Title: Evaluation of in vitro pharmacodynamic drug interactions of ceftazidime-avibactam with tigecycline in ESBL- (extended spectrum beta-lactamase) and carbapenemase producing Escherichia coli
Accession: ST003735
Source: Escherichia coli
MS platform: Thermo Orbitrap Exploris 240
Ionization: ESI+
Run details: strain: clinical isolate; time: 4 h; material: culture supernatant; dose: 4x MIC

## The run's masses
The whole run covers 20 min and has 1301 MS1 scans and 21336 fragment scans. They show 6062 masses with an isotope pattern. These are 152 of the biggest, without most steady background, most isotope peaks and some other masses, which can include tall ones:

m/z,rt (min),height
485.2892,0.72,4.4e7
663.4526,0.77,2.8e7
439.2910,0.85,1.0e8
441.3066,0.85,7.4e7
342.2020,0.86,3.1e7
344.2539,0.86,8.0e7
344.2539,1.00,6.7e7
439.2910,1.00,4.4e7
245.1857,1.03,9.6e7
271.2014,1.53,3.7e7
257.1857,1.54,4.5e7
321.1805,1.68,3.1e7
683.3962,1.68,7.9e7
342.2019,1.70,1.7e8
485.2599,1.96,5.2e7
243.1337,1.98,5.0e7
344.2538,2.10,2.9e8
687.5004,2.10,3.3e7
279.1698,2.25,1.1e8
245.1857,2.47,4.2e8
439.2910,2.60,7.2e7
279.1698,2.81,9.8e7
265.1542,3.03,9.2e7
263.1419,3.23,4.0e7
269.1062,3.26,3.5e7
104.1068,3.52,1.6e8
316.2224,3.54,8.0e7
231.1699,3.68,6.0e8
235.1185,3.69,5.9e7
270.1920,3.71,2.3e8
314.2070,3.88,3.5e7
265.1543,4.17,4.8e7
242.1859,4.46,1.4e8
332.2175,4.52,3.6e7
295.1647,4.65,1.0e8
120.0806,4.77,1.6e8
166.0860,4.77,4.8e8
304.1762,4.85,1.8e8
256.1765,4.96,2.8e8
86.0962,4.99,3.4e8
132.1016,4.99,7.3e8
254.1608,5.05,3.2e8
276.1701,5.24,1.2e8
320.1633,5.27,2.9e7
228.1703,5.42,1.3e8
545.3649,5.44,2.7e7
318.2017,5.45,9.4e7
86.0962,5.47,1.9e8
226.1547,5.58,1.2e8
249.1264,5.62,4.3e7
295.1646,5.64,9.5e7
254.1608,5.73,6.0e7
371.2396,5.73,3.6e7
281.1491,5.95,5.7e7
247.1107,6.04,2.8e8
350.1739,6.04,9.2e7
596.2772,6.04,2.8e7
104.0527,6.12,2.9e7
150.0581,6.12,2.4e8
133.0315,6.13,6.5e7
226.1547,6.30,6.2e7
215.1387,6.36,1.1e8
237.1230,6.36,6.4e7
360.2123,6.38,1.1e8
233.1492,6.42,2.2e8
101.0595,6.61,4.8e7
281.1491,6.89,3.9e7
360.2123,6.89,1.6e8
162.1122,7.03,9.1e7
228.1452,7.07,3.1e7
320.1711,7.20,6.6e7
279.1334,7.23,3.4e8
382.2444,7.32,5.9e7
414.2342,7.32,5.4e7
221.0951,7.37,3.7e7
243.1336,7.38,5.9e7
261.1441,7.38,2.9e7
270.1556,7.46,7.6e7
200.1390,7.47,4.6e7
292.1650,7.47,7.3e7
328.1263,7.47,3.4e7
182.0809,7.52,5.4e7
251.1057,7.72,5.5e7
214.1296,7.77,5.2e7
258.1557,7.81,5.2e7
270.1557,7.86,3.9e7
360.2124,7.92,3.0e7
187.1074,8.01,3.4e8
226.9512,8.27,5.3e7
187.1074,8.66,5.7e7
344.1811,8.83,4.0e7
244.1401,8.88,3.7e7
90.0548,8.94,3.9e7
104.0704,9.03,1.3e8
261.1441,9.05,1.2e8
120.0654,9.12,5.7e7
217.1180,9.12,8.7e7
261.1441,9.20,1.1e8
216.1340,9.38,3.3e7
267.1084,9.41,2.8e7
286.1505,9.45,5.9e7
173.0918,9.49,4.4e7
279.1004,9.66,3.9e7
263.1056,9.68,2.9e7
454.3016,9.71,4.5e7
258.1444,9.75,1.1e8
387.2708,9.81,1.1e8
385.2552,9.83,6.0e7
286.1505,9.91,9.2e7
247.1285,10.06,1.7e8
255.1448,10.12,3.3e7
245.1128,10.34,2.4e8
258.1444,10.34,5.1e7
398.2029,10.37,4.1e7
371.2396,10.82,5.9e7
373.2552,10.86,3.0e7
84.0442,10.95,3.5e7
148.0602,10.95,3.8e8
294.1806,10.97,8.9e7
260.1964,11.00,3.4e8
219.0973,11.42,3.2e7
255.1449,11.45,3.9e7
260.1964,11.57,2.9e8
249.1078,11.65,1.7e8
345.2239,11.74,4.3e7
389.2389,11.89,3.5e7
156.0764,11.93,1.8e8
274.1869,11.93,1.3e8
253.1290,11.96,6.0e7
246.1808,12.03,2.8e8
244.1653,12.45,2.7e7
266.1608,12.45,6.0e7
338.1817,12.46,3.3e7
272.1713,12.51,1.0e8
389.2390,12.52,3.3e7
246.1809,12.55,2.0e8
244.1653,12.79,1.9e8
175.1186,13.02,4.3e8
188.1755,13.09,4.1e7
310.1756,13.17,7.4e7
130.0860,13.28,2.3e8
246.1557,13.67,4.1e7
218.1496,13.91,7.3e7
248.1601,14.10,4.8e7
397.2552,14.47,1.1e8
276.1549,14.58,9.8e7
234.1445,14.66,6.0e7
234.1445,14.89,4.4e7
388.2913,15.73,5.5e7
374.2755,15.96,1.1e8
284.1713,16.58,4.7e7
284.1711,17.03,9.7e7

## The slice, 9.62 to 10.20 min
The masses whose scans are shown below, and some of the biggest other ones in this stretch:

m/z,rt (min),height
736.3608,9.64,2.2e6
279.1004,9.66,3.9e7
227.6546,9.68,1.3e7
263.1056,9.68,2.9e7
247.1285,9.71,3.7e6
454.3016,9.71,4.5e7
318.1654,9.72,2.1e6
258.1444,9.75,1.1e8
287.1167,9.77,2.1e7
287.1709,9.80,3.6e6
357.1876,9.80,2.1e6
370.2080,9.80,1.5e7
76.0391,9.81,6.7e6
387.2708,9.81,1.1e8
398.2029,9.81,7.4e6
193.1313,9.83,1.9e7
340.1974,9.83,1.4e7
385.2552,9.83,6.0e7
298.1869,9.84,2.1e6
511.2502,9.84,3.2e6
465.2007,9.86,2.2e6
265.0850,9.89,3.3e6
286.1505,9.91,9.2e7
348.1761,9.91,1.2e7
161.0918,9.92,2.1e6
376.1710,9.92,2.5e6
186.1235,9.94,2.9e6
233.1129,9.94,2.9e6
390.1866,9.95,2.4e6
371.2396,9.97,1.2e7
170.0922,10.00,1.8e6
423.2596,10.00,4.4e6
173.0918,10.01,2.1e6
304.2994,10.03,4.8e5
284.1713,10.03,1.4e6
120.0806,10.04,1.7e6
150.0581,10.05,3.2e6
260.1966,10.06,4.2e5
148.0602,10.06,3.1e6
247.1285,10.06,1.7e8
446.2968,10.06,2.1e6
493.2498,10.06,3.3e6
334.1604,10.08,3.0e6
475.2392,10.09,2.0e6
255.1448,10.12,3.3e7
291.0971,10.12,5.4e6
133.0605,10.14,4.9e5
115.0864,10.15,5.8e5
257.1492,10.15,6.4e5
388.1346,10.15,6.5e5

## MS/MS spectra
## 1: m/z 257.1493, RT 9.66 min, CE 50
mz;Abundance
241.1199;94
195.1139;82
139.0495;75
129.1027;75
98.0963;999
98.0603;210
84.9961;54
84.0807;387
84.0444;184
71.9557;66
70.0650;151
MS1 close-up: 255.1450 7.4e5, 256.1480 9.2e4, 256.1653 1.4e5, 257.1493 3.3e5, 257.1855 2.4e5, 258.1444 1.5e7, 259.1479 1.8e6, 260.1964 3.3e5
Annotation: C12H21N2O4+; most likely C12H20N2O4 as [M+H]+. No structure assigned. Likely class: Carboxylic acids and derivatives.
Peak assignments: 70.0650 = C4H8N+; 84.0444 = C4H6NO+; 84.0807 = C5H10N+; 98.0603 = C5H8NO+; 98.0963 = C6H12N+; 129.1027 = C6H13N2O+; 139.0495 = C6H7N2O2+
Possible structures for C12H20N2O4 [M+H]+ (probability): 10% CCC(C)C(NC(=O)CN1CCCC1=O)C(=O)O; 6% CC(C)CC(NC(=O)C1CCCN1C=O)C(=O)O (in silico); 5% CCC(C)C(NC(=O)C1CCCN1C=O)C(=O)O (in silico); 3% CC(C)CC(NC(=O)CN1CCCC1=O)C(=O)O; 76% not listed

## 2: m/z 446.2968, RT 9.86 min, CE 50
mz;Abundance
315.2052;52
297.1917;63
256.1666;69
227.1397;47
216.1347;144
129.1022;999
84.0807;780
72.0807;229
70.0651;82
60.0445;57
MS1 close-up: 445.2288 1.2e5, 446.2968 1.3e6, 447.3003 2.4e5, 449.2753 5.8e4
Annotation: C20H40N5O6+; most likely C20H39N5O6 as [M+H]+. No structure assigned.
Peak assignments: 60.0445 = C2H6NO+; 70.0651 = C4H8N+; 72.0807 = C4H10N+; 84.0807 = C5H10N+; 129.1022 = C6H13N2O+; 216.1347 = C9H18N3O3+; 227.1397 = C11H19N2O3+; 297.1917 = C14H25N4O3+

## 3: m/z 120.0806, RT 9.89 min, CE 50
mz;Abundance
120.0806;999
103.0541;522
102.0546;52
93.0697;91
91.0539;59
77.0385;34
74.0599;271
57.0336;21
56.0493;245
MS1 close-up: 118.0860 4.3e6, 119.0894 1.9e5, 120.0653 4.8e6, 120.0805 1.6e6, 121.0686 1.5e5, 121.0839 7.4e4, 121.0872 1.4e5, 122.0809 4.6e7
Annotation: Ion formula C8H10N+; adduct and structure open.
Peak assignments: 56.0493 = C3H6N+ (loss of C5H4); 77.0385 = C6H5+ (loss of C2H5N); 91.0539 = C7H7+ (loss of CH3N); 93.0697 = C7H9+ (loss of HCN); 103.0541 = C8H7+ (loss of NH3); 120.0806 = C8H10N+ (precursor)

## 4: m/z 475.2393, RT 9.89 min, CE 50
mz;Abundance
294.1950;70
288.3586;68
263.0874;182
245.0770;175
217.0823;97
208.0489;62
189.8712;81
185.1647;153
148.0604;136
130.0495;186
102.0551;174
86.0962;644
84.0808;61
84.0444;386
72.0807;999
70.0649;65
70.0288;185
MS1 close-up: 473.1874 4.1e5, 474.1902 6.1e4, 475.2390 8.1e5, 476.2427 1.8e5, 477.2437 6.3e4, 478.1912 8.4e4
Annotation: C20H35N4O9+; most likely C20H34N4O9 as [M+H]+. No structure assigned. Likely class: Polypeptides.
Peak assignments: 70.0288 = C3H4NO+; 70.0649 = C4H8N+; 72.0807 = C4H10N+; 84.0444 = C4H6NO+; 84.0808 = C5H10N+; 86.0962 = C5H12N+; 102.0551 = C4H8NO2+; 130.0495 = C5H8NO3+; 148.0604 = C5H10NO4+; 185.1647 = C10H21N2O+; 217.0823 = C8H13N2O5+; 245.0770 = C9H13N2O6+; 263.0874 = C9H15N2O7+

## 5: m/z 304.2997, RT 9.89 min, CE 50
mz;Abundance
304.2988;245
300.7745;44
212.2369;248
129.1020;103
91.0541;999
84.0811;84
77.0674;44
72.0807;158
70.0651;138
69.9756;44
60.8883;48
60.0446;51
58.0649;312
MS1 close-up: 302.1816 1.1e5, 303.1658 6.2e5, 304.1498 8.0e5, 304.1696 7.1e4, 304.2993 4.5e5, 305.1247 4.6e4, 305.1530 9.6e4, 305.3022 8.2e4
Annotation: Benzododecinium, CCCCCCCCCCCC[N+](C)(C)Cc1ccccc1 or a close isomer (C21H38N, [M]+). Likely class: Benzene and substituted derivatives.
Peak assignments: 58.0649 = C3H8N+; 70.0651 = C4H8N+; 72.0807 = C4H10N+; 84.0811 = C5H10N+; 91.0541 = C7H7+; 212.2369 = C14H30N+ (loss of C7H8); 304.2988 = C21H38N+ (precursor)

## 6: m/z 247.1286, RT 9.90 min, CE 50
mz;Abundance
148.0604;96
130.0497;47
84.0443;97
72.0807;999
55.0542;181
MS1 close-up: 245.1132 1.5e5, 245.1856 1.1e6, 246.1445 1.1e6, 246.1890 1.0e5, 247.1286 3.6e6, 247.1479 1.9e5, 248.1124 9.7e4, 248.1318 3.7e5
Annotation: C10H18N2O5, seen as [M+H]+. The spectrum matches Val-Glu, CC(C)C(N)C(=O)NC(CCC(=O)O)C(=O)O (MSI level 2). Compound class: Carboxylic acids and derivatives.
Peak assignments: 55.0542 = C4H7+; 72.0807 = C4H10N+ valine immonium; 84.0443 = C4H6NO+; 130.0497 = C5H8NO3+; 148.0604 = C5H10NO4+ (loss of C5H9NO)

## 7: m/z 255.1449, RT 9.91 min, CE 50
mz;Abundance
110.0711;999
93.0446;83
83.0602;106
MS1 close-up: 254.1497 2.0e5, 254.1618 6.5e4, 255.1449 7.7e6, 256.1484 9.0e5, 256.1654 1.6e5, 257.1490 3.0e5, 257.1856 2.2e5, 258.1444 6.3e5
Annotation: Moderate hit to histidyl-dl-valine, CC(C)C(NC(=O)C(N)Cc1c[nH]cn1)C(=O)O; C11H18N4O3 as [M+H]+. The formula is firmer than the structure. Class: Organic acids and derivatives > Carboxylic acids and derivatives.
Peak assignments: 83.0602 = C4H7N2+; 93.0446 = C5H5N2+; 110.0711 = C5H8N3+

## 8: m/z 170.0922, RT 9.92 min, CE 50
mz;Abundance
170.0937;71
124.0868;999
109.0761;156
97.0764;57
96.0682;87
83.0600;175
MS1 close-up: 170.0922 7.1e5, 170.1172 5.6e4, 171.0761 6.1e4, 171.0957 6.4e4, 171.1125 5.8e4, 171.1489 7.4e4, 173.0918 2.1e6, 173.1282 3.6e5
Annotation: 1-Methyl-L-histidine, C7H11N3O2, [M+H]+, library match (level 2). SMILES Cn1cnc(CC(N)C(=O)O)c1 Ambiguous: 3-methylhistidine (Cn1cncc1CC(N)C(=O)O) fits too. Belongs to Organic acids and derivatives / Carboxylic acids and derivatives.
Peak assignments: 83.0600 = C4H7N2+ (loss of C3H5NO2); 97.0764 = C5H9N2+ (loss of C2H3NO2); 109.0761 = C6H9N2+ (loss of CH3NO2); 124.0868 = C6H10N3+ (loss of CH2O2); 170.0937 = C7H12N3O2+ (precursor)

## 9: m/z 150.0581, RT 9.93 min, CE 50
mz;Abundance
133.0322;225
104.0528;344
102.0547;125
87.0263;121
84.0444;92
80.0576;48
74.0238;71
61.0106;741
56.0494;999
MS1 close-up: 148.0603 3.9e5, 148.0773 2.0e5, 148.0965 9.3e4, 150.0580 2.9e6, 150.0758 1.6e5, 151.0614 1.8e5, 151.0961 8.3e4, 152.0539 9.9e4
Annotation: Neutral formula C5H11NO2S ([M+H]+); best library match Methionine, SMILES CSCCC(N)C(=O)O. Class: Organic acids and derivatives / Carboxylic acids and derivatives.
Peak assignments: 56.0494 = C3H6N+ (loss of C2H6O2S); 61.0106 = C2H5S+ (loss of C3H7NO2); 74.0238 = C2H4NO2+ (loss of C3H8S); 84.0444 = C4H6NO+; 87.0263 = C4H7S+ (loss of CH5NO2); 102.0547 = C4H8NO2+ (loss of CH4S); 104.0528 = C4H10NS+ (loss of CH2O2); 133.0322 = C5H9O2S+ (loss of NH3)

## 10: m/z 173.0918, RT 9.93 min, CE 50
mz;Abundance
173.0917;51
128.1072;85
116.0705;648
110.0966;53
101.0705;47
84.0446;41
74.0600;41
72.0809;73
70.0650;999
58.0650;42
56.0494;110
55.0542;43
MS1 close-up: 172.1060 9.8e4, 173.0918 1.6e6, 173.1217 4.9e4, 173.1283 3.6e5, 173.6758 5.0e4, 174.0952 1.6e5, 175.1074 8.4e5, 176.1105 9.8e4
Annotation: Glycyl-L-proline, NCC(=O)N1CCCC1C(=O)O or a close isomer (C7H12N2O3, [M+H]+). Likely class: Carboxylic acids and derivatives.
Peak assignments: 55.0542 = C4H7+; 56.0494 = C3H6N+; 58.0650 = C3H8N+; 70.0650 = C4H8N+; 72.0809 = C4H10N+; 74.0600 = C3H8NO+ (loss of C4H5NO2); 84.0446 = C4H6NO+ (loss of C3H7NO2); 101.0705 = C4H9N2O+ (loss of C3H4O2); 116.0705 = C5H10NO2+ (loss of C2H3NO); 173.0917 = C7H13N2O3+ (precursor)

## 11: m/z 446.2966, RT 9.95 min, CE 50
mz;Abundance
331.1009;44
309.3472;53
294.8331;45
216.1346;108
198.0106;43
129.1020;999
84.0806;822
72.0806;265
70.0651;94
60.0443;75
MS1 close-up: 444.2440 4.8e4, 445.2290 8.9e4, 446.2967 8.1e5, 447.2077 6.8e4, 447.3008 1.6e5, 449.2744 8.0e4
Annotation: C20H40N5O6+; most likely C20H39N5O6 as [M+H]+. No structure assigned.
Peak assignments: 60.0443 = C2H6NO+; 70.0651 = C4H8N+; 72.0806 = C4H10N+; 84.0806 = C5H10N+; 129.1020 = C6H13N2O+; 216.1346 = C9H18N3O3+

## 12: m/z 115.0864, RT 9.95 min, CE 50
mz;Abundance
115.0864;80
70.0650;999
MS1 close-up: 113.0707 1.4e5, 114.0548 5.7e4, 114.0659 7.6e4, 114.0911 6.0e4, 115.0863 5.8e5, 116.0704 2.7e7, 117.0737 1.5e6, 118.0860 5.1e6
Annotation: Ion formula C5H11N2O+; adduct and structure open. Likely class: Carboxylic acids and derivatives.
Peak assignments: 70.0650 = C4H8N+ (loss of CH3NO); 115.0864 = C5H11N2O+ (precursor)
Possible structures (probability): 15% 3-aminopiperidin-2-one, NC1CCCNC1=O as [M+H]+; 15% Ornithine, NCCCC(N)C(=O)O as [M+H-H2O]+; 4% prolinamide, NC(=O)C1CCCN1 as [M+H]+; 66% not listed

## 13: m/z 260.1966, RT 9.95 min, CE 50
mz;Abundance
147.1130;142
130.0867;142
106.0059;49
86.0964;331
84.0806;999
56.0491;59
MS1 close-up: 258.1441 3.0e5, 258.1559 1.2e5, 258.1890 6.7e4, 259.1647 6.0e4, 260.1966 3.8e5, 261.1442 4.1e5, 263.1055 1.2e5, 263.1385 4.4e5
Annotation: Level 3: C12H25N3O3 | [M+H]+ | H-Lys-Leu-OH or isomer | O=C(O)C(CC(C)C)NC(=O)C(N)CCCCN Alternative with the same formula: Lysyl-Isoleucine (CCC(C)C(NC(=O)C(N)CCCCN)C(=O)O). Belongs to Organic acids and derivatives / Carboxylic acids and derivatives.
Peak assignments: 56.0491 = C3H6N+; 84.0806 = C5H10N+; 86.0964 = C5H12N+; 130.0867 = C6H12NO2+; 147.1130 = C6H15N2O2+

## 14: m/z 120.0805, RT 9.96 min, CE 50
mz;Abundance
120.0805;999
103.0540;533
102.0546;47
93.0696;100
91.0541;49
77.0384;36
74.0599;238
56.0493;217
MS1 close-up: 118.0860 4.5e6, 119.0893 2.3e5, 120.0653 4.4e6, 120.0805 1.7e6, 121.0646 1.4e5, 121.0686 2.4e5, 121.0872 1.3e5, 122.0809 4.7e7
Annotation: Ion formula C8H10N+; adduct and structure open.
Peak assignments: 56.0493 = C3H6N+ (loss of C5H4); 77.0384 = C6H5+ (loss of C2H5N); 91.0541 = C7H7+ (loss of CH3N); 93.0696 = C7H9+ (loss of HCN); 103.0540 = C8H7+ (loss of NH3); 120.0805 = C8H10N+ (precursor)

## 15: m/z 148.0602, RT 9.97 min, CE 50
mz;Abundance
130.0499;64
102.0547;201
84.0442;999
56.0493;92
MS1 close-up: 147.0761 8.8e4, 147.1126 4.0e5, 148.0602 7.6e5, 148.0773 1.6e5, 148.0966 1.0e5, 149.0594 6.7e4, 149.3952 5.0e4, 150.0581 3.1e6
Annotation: Appears at about the same time as scan 4, whose fragments include this mass, so it may be a piece formed before the scan. From this scan alone: Ion formula C5H10NO4+; adduct and structure open. Likely class: Carboxylic acids and derivatives. Possibly formed in the source.
Peak assignments: 56.0493 = C3H6N+ (loss of C2H4O4); 84.0442 = C4H6NO+ (loss of CH2O2 + H2O); 102.0547 = C4H8NO2+ (loss of CH2O2); 130.0499 = C5H8NO3+ (loss of H2O)

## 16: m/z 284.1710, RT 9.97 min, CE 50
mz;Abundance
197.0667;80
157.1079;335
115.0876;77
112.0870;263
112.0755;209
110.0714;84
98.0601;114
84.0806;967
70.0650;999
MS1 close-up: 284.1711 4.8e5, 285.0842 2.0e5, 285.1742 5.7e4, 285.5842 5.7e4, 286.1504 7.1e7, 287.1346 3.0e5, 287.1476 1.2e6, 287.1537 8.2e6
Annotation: Ion formula C12H22N5O3+; adduct and structure open. Likely class: Carboxylic acids and derivatives.
Peak assignments: 70.0650 = C4H8N+; 84.0806 = C5H10N+; 98.0601 = C5H8NO+; 110.0714 = C5H8N3+; 112.0755 = C6H10NO+; 112.0870 = C5H10N3+; 157.1079 = C6H13N4O+; 197.0667 = C7H9N4O3+ (loss of C5H13N)

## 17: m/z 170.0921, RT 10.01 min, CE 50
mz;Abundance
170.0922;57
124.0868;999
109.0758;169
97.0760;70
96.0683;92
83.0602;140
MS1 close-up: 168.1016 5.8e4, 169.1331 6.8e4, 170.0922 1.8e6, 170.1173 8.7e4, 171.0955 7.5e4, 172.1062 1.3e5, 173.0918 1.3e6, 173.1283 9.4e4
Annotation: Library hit: 1-Methyl-L-histidine; C7H11N3O2; [M+H]+; Cn1cnc(CC(N)C(=O)O)c1. The isomer alpha-Methylhistidine (CC(N)(Cc1c[nH]cn1)C(=O)O) fits about as well. Class: Organic acids and derivatives > Carboxylic acids and derivatives.
Peak assignments: 83.0602 = C4H7N2+ (loss of C3H5NO2); 97.0760 = C5H9N2+ (loss of C2H3NO2); 109.0758 = C6H9N2+ (loss of CH3NO2); 124.0868 = C6H10N3+ (loss of CH2O2); 170.0922 = C7H12N3O2+ (precursor)

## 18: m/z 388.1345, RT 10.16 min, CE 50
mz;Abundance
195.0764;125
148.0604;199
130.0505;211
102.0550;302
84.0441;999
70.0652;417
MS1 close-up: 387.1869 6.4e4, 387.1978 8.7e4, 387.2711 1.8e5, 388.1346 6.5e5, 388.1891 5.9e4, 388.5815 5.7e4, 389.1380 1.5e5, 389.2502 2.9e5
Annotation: Ion formula probably C15H22N3O9+.
Peak assignments: 70.0652 = C4H8N+; 84.0441 = C4H6NO+; 102.0550 = C4H8NO2+; 130.0505 = C5H8NO3+; 148.0604 = C5H10NO4+; 195.0764 = C9H11N2O3+

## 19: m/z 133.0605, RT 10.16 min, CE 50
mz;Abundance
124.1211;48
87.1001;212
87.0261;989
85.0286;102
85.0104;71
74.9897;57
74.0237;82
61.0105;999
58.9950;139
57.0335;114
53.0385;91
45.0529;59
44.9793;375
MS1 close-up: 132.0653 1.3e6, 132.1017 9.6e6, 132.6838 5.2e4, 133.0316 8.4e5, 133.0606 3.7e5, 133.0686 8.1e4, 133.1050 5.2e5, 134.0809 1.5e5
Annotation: C4H9N2O3+; most likely C4H8N2O3 as [M+H]+. No structure assigned. Much of the strong signal is not assigned to this ion. The spectrum may be mixed.

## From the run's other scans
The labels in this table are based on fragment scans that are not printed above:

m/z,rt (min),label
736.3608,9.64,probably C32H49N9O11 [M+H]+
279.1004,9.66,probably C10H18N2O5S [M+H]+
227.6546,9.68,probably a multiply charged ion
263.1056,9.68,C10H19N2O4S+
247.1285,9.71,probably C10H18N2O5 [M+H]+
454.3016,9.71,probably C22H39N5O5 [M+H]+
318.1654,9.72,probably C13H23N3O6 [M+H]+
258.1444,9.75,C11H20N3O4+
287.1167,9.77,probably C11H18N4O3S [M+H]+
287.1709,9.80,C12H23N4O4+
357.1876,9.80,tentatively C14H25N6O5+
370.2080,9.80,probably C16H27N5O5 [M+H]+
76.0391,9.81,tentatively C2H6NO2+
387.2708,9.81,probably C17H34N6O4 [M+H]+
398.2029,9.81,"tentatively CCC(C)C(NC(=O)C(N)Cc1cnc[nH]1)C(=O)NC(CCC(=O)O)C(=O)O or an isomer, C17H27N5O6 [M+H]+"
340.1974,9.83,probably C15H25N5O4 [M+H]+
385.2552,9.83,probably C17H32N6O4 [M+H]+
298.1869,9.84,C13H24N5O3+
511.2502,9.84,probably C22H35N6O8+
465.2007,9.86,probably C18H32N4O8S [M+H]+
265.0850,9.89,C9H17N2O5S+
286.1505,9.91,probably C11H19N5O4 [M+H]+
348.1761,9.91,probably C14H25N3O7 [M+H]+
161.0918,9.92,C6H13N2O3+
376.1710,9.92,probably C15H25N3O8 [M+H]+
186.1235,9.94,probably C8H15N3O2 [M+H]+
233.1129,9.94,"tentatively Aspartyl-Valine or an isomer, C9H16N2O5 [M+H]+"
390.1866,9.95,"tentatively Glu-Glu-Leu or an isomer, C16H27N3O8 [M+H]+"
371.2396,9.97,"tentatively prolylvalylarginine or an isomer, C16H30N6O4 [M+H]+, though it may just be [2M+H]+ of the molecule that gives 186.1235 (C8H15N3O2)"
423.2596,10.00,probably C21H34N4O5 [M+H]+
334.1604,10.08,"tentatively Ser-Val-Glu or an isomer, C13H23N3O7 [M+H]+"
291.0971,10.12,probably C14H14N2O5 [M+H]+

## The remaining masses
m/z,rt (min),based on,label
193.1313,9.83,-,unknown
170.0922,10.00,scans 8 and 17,"putatively 1-Methyl-L-histidine or an isomer, C7H11N3O2 [M+H]+"
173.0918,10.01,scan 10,"Glycyl-L-proline or an isomer, C7H12N2O3 [M+H]+"
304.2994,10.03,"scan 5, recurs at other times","Benzododecinium or an isomer, C21H38N [M]+, usually a lab contaminant (perhaps background, or a peak's tail)"
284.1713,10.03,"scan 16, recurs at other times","C12H22N5O3+ (perhaps background, or a peak's tail)"
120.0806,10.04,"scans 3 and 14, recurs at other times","C8H10N+ (perhaps background, or a peak's tail)"
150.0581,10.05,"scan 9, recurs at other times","putatively Methionine, C5H11NO2S [M+H]+ (perhaps background, or a peak's tail)"
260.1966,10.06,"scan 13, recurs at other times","tentatively H-Lys-Leu-OH or an isomer, C12H25N3O3 [M+H]+ (perhaps background, or a peak's tail)"
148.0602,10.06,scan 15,C5H10NO4+
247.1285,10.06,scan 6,"putatively Val-Glu, C10H18N2O5 [M+H]+"
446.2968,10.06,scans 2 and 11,probably C20H39N5O6 [M+H]+
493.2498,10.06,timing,probably [2M+H]+ of the molecule that gives 247.1285 (putatively Val-Glu)
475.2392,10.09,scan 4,probably C20H34N4O9 [M+H]+
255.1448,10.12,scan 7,"tentatively histidyl-dl-valine or an isomer, C11H18N4O3 [M+H]+"
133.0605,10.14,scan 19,probably C4H8N2O3 [M+H]+ (the spectrum may be mixed)
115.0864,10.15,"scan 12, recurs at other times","C5H11N2O+ (perhaps background, or a peak's tail)"
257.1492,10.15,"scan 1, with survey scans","probably an isotope peak of 255.1448, and not the ion that its scan alone suggests"
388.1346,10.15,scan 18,tentatively C15H22N3O9+

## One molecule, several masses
- At 10.06 min, 2 masses probably come from one molecule, putatively Val-Glu (C10H18N2O5): 247.1285 [M+H]+ and 493.2498 [2M+H]+.